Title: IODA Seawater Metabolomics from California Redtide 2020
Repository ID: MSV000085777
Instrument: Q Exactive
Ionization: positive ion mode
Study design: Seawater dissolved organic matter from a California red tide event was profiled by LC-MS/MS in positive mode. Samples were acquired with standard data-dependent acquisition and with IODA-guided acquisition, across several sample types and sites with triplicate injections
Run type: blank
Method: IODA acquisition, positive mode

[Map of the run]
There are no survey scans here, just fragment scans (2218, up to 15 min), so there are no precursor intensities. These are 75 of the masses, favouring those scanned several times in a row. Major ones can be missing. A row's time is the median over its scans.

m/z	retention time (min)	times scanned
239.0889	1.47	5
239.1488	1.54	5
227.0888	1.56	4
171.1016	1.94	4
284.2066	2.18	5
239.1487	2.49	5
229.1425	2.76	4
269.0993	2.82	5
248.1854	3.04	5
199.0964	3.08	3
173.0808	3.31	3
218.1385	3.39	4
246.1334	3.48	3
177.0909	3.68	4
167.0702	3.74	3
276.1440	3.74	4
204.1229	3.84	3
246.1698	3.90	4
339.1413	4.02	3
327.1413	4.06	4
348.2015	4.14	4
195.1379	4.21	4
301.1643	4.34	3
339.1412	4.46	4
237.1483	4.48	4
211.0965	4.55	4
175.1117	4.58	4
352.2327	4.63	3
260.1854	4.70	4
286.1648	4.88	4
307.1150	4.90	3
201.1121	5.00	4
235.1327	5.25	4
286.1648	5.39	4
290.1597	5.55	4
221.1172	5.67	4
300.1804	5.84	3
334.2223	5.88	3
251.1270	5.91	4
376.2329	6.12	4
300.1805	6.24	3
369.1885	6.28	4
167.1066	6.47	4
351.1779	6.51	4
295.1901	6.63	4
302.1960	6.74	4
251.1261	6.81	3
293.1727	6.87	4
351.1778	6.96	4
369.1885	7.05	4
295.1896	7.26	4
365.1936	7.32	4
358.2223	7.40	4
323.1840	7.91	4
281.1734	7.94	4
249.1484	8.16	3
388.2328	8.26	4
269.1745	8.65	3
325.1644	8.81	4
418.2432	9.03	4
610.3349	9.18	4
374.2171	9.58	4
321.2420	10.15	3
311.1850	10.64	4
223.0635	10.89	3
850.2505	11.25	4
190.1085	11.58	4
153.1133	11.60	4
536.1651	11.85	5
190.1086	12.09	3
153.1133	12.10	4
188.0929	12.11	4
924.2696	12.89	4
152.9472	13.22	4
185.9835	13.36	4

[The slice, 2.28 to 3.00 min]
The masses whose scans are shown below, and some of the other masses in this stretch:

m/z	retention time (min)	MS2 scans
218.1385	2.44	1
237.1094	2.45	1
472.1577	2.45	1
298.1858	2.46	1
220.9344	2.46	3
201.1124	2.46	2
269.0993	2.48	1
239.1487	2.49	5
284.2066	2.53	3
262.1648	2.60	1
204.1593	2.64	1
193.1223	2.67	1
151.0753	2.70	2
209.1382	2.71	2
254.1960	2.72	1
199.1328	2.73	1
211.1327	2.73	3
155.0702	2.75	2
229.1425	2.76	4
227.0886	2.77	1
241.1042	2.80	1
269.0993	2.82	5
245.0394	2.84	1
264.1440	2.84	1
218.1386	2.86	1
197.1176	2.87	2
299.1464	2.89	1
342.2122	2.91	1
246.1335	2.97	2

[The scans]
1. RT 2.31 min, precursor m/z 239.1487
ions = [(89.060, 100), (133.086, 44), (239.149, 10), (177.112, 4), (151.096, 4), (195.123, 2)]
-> Ion formula C10H23O6+; adduct and structure open. Estimated probability 1.00. Likely class: Organooxygen compounds. May be an in-source fragment.
Peak formulas, by exact mass: 89.060 C4H9O2+; 133.086 C6H13O3+; 239.149 C10H23O6+ (precursor)

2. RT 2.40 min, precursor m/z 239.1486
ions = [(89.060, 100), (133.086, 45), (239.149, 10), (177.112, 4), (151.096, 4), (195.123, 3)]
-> Ion formula C10H23O6+; adduct and structure open. Estimated probability 1.00. Likely class: Organooxygen compounds. May be an in-source fragment.
Peak formulas, by exact mass: 89.060 C4H9O2+; 133.086 C6H13O3+; 177.112 C8H17O4+; 239.149 C10H23O6+ (precursor)

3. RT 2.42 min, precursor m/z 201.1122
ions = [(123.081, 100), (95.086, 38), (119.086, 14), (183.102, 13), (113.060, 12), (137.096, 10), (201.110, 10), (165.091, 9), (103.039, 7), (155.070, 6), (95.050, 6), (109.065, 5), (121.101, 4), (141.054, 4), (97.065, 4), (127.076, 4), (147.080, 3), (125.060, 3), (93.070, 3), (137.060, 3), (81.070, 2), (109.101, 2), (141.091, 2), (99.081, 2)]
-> Ion formula C10H17O4+; adduct and structure open. Estimated probability 0.99.
Peak formulas, by exact mass: 95.050 C6H7O+; 95.086 C7H11+; 97.065 C6H9O+; 103.039 C4H7O3+; 109.065 C7H9O+; 113.060 C6H9O2+; 119.086 C9H11+; 141.054 C7H9O3+; 155.070 C8H11O3+; 165.091 C10H13O2+; 183.102 C10H15O3+

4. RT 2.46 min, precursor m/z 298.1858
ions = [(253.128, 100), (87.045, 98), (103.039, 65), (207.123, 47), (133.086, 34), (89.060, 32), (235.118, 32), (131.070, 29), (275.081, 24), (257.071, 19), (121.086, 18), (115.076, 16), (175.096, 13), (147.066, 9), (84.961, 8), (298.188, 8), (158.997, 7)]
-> Likely formula C12H24O7 ([M+NH4]+, ion C12H28NO7+). Estimated probability 0.95. Likely class: Carboxylic acids and derivatives.
Peak formulas, by exact mass: 87.045 C4H7O2+; 89.060 C4H9O2+; 103.039 C4H7O3+; 115.076 C6H11O2+; 131.070 C6H11O3+; 133.086 C6H13O3+; 147.066 C6H11O4+; 207.123 C9H19O5+; 235.118 C10H19O6+; 253.128 C10H21O7+; 298.188 C12H28NO7+ (precursor)
Chance of each structure for C12H24O7 [M+NH4]+: CCOC(=O)COCCOCCOCCOCCO (48%); something else (52%)

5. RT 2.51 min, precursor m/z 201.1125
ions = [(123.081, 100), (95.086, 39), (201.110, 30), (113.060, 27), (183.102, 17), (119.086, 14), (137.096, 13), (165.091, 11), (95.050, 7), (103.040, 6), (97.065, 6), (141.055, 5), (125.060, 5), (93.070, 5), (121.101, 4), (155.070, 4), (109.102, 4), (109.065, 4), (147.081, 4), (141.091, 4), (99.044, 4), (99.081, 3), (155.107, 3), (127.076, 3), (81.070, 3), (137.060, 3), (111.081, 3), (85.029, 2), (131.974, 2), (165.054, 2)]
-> Ion formula C10H17O4+; adduct and structure open. Estimated probability 0.99.
Peak formulas, by exact mass: 93.070 C7H9+; 95.050 C6H7O+; 95.086 C7H11+; 97.065 C6H9O+; 103.040 C4H7O3+; 109.065 C7H9O+; 109.102 C8H13+; 113.060 C6H9O2+; 119.086 C9H11+; 125.060 C7H9O2+; 141.055 C7H9O3+; 147.081 C10H11O+; 155.070 C8H11O3+; 165.091 C10H13O2+; 183.102 C10H15O3+

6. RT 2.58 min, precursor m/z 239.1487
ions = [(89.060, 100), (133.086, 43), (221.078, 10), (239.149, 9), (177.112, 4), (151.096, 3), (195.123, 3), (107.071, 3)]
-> Ion formula C10H23O6+; adduct and structure open. Estimated probability 1.00. Likely class: Organooxygen compounds. May be an in-source fragment.
Peak formulas, by exact mass: 89.060 C4H9O2+; 133.086 C6H13O3+; 239.149 C10H23O6+ (precursor)

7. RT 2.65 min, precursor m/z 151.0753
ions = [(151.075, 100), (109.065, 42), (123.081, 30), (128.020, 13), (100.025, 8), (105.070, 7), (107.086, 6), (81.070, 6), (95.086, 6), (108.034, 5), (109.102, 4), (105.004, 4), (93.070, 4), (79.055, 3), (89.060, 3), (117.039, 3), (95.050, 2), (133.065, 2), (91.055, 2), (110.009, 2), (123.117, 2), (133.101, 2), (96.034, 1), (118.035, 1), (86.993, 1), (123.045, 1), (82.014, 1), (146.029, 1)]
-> Ion formula C9H11O2+; adduct and structure open. Estimated probability 1.00.
Peak formulas, by exact mass: 79.055 C6H7+; 81.070 C6H9+; 91.055 C7H7+; 93.070 C7H9+; 95.050 C6H7O+; 95.086 C7H11+; 105.070 C8H9+; 107.086 C8H11+; 109.065 C7H9O+; 133.065 C9H9O+; 151.075 C9H11O2+ (precursor)

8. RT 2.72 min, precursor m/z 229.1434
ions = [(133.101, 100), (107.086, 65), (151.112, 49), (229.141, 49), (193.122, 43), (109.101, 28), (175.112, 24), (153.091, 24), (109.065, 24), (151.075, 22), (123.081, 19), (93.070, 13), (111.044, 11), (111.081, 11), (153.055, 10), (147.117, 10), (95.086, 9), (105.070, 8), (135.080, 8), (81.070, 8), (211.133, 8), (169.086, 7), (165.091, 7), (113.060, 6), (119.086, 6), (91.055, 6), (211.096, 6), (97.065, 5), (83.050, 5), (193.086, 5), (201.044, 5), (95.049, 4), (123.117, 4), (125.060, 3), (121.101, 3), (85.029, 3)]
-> Ion formula C12H21O4+; adduct and structure open. This ion alone may not settle the call. Estimated probability 0.98.
Peak formulas, by exact mass: 81.070 C6H9+; 83.050 C5H7O+; 91.055 C7H7+; 93.070 C7H9+; 95.049 C6H7O+; 95.086 C7H11+; 97.065 C6H9O+; 105.070 C8H9+; 107.086 C8H11+; 109.065 C7H9O+; 109.101 C8H13+; 111.044 C6H7O2+; 111.081 C7H11O+; 113.060 C6H9O2+; 119.086 C9H11+; 123.117 C9H15+; 133.101 C10H13+; 135.080 C9H11O+; 147.117 C11H15+; 151.075 C9H11O2+; 151.112 C10H15O+; 153.091 C9H13O2+; 165.091 C10H13O2+; 169.086 C9H13O3+; 175.112 C12H15O+; 193.122 C12H17O2+; 211.133 C12H19O3+

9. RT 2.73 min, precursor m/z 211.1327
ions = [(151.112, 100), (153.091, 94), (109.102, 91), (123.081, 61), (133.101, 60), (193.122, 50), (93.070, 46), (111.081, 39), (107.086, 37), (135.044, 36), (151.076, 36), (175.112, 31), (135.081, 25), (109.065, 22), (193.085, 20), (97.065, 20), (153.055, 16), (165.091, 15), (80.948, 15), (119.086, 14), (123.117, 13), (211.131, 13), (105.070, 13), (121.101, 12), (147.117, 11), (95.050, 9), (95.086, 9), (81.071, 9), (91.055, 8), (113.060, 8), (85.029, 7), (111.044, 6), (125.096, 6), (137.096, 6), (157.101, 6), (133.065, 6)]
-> Likely formula C12H18O3 ([M+H]+, ion C12H19O3+). Estimated probability 0.86.
Peak formulas, by exact mass: 81.071 C6H9+; 85.029 C4H5O2+; 91.055 C7H7+; 93.070 C7H9+; 95.050 C6H7O+; 95.086 C7H11+; 97.065 C6H9O+; 105.070 C8H9+; 107.086 C8H11+; 109.065 C7H9O+; 109.102 C8H13+; 111.044 C6H7O2+; 111.081 C7H11O+; 113.060 C6H9O2+; 119.086 C9H11+; 123.117 C9H15+; 125.096 C8H13O+; 133.065 C9H9O+; 133.101 C10H13+; 135.081 C9H11O+; 147.117 C11H15+; 151.076 C9H11O2+; 151.112 C10H15O+; 153.055 C8H9O3+; 153.091 C9H13O2+; 157.101 C12H13+; 165.091 C10H13O2+; 175.112 C12H15O+; 211.131 C12H19O3+ (precursor)

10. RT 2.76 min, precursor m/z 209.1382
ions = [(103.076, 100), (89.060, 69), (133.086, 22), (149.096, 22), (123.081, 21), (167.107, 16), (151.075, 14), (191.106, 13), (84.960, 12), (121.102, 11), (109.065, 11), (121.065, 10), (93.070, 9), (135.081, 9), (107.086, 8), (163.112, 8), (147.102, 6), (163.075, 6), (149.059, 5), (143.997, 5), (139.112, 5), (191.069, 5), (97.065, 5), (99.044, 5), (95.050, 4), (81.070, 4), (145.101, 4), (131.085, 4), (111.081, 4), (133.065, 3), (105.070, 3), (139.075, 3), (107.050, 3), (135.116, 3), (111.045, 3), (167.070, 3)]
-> Ion formula C9H21O5+; adduct and structure open. This ion alone may not settle the call. Estimated probability 0.92.
Peak formulas, by exact mass: 81.070 C6H9+; 89.060 C4H9O2+; 93.070 C7H9+; 95.050 C6H7O+; 97.065 C6H9O+; 99.044 C5H7O2+; 103.076 C5H11O2+; 107.086 C8H11+; 109.065 C7H9O+; 121.065 C8H9O+; 133.086 C6H13O3+; 147.102 C7H15O3+

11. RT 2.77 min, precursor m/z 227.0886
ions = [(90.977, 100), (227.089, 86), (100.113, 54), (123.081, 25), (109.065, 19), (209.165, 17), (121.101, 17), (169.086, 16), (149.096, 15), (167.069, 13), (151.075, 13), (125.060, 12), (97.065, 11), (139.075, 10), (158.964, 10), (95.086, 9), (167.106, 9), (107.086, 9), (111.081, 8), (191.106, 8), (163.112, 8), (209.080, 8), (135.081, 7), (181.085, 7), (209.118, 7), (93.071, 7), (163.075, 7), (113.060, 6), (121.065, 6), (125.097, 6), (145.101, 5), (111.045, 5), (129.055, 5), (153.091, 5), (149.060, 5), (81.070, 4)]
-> Best ion formula, uncertain: C9H16NaO5+. This spectrum alone may not be enough to confirm it.

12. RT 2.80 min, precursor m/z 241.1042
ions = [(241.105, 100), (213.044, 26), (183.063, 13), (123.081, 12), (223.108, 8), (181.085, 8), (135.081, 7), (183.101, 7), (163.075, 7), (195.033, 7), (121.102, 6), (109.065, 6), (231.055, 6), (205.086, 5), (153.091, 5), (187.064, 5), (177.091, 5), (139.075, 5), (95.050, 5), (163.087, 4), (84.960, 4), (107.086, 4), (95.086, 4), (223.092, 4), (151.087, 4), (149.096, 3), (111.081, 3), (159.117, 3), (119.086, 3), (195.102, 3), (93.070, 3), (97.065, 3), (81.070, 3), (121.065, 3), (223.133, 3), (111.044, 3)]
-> Best ion formula, uncertain: C10H18NaO5+. This spectrum alone may not be enough to confirm it.

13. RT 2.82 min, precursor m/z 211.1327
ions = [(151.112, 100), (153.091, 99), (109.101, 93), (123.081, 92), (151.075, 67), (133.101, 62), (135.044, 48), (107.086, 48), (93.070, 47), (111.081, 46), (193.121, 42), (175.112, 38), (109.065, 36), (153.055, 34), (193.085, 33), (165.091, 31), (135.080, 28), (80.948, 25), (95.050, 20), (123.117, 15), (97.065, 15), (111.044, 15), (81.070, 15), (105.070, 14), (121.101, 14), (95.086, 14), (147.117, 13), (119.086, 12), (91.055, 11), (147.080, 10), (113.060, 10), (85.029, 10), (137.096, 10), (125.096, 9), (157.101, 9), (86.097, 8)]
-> Likely formula C12H18O3 ([M+H]+, ion C12H19O3+). Estimated probability 0.85.
Peak formulas, by exact mass: 81.070 C6H9+; 85.029 C4H5O2+; 91.055 C7H7+; 93.070 C7H9+; 95.050 C6H7O+; 95.086 C7H11+; 97.065 C6H9O+; 105.070 C8H9+; 107.086 C8H11+; 109.065 C7H9O+; 109.101 C8H13+; 111.044 C6H7O2+; 111.081 C7H11O+; 113.060 C6H9O2+; 119.086 C9H11+; 123.117 C9H15+; 125.096 C8H13O+; 133.101 C10H13+; 135.080 C9H11O+; 147.080 C10H11O+; 147.117 C11H15+; 151.075 C9H11O2+; 151.112 C10H15O+; 153.055 C8H9O3+; 153.091 C9H13O2+; 157.101 C12H13+; 165.091 C10H13O2+; 175.112 C12H15O+
Chance of each structure for C12H18O3 [M+H]+: Jasmonic acid, CCC=CCC1C(=O)CCC1CC(=O)O (12%); something else (88%)

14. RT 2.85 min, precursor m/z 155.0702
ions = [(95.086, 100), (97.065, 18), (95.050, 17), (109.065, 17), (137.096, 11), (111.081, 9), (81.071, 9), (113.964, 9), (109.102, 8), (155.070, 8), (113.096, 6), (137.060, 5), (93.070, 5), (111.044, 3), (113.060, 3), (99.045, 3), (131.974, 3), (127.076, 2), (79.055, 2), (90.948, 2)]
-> Ion formula C8H11O3+; adduct and structure open. Estimated probability 1.00.
Peak formulas, by exact mass: 81.071 C6H9+; 93.070 C7H9+; 95.050 C6H7O+; 97.065 C6H9O+; 109.065 C7H9O+; 111.081 C7H11O+; 137.060 C8H9O2+; 155.070 C8H11O3+ (precursor)

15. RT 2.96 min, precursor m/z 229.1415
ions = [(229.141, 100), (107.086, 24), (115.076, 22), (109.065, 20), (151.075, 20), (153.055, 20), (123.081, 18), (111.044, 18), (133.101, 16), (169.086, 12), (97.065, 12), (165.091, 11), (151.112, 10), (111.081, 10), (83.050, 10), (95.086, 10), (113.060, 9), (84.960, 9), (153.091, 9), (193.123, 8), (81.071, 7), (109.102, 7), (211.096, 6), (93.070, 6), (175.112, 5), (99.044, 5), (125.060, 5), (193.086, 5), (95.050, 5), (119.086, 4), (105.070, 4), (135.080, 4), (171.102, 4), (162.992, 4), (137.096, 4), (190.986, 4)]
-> Possibly a dimer of the ion at 115.076. No formula scored well. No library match.

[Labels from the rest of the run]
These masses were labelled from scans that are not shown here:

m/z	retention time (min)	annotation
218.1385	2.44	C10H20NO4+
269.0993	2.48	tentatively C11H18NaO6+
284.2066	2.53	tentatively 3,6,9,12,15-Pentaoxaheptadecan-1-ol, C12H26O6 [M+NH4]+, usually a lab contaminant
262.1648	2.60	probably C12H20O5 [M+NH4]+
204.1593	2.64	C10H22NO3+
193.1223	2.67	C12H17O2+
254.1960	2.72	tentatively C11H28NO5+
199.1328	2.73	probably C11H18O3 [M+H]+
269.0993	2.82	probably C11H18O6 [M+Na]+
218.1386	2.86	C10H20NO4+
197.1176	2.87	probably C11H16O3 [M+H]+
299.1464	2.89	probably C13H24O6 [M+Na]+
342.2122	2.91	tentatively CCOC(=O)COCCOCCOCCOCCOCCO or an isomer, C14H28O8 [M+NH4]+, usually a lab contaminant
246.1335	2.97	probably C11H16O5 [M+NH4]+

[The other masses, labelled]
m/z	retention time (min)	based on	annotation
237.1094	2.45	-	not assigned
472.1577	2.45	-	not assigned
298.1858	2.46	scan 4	probably C12H24O7 [M+NH4]+
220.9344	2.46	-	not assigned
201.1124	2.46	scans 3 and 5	C10H17O4+
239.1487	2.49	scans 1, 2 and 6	C10H23O6+
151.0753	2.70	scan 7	C9H11O2+
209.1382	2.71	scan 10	probably C9H21O5+
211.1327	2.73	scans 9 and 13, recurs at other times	probably C12H18O3 [M+H]+ (perhaps background, or a peak's tail)
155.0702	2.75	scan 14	C8H11O3+
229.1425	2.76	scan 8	probably C12H21O4+
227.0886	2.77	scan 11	tentatively C9H16NaO5+
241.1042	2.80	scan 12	tentatively C10H18NaO5+
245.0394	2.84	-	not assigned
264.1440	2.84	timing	probably [M+NH4]+ of the molecule that gives 269.0993 (C11H18O6)

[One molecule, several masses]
- At 2.82 min, 2 masses probably come from one molecule, C11H18O6: 269.0993 [M+Na]+ and 264.1440 [M+NH4]+.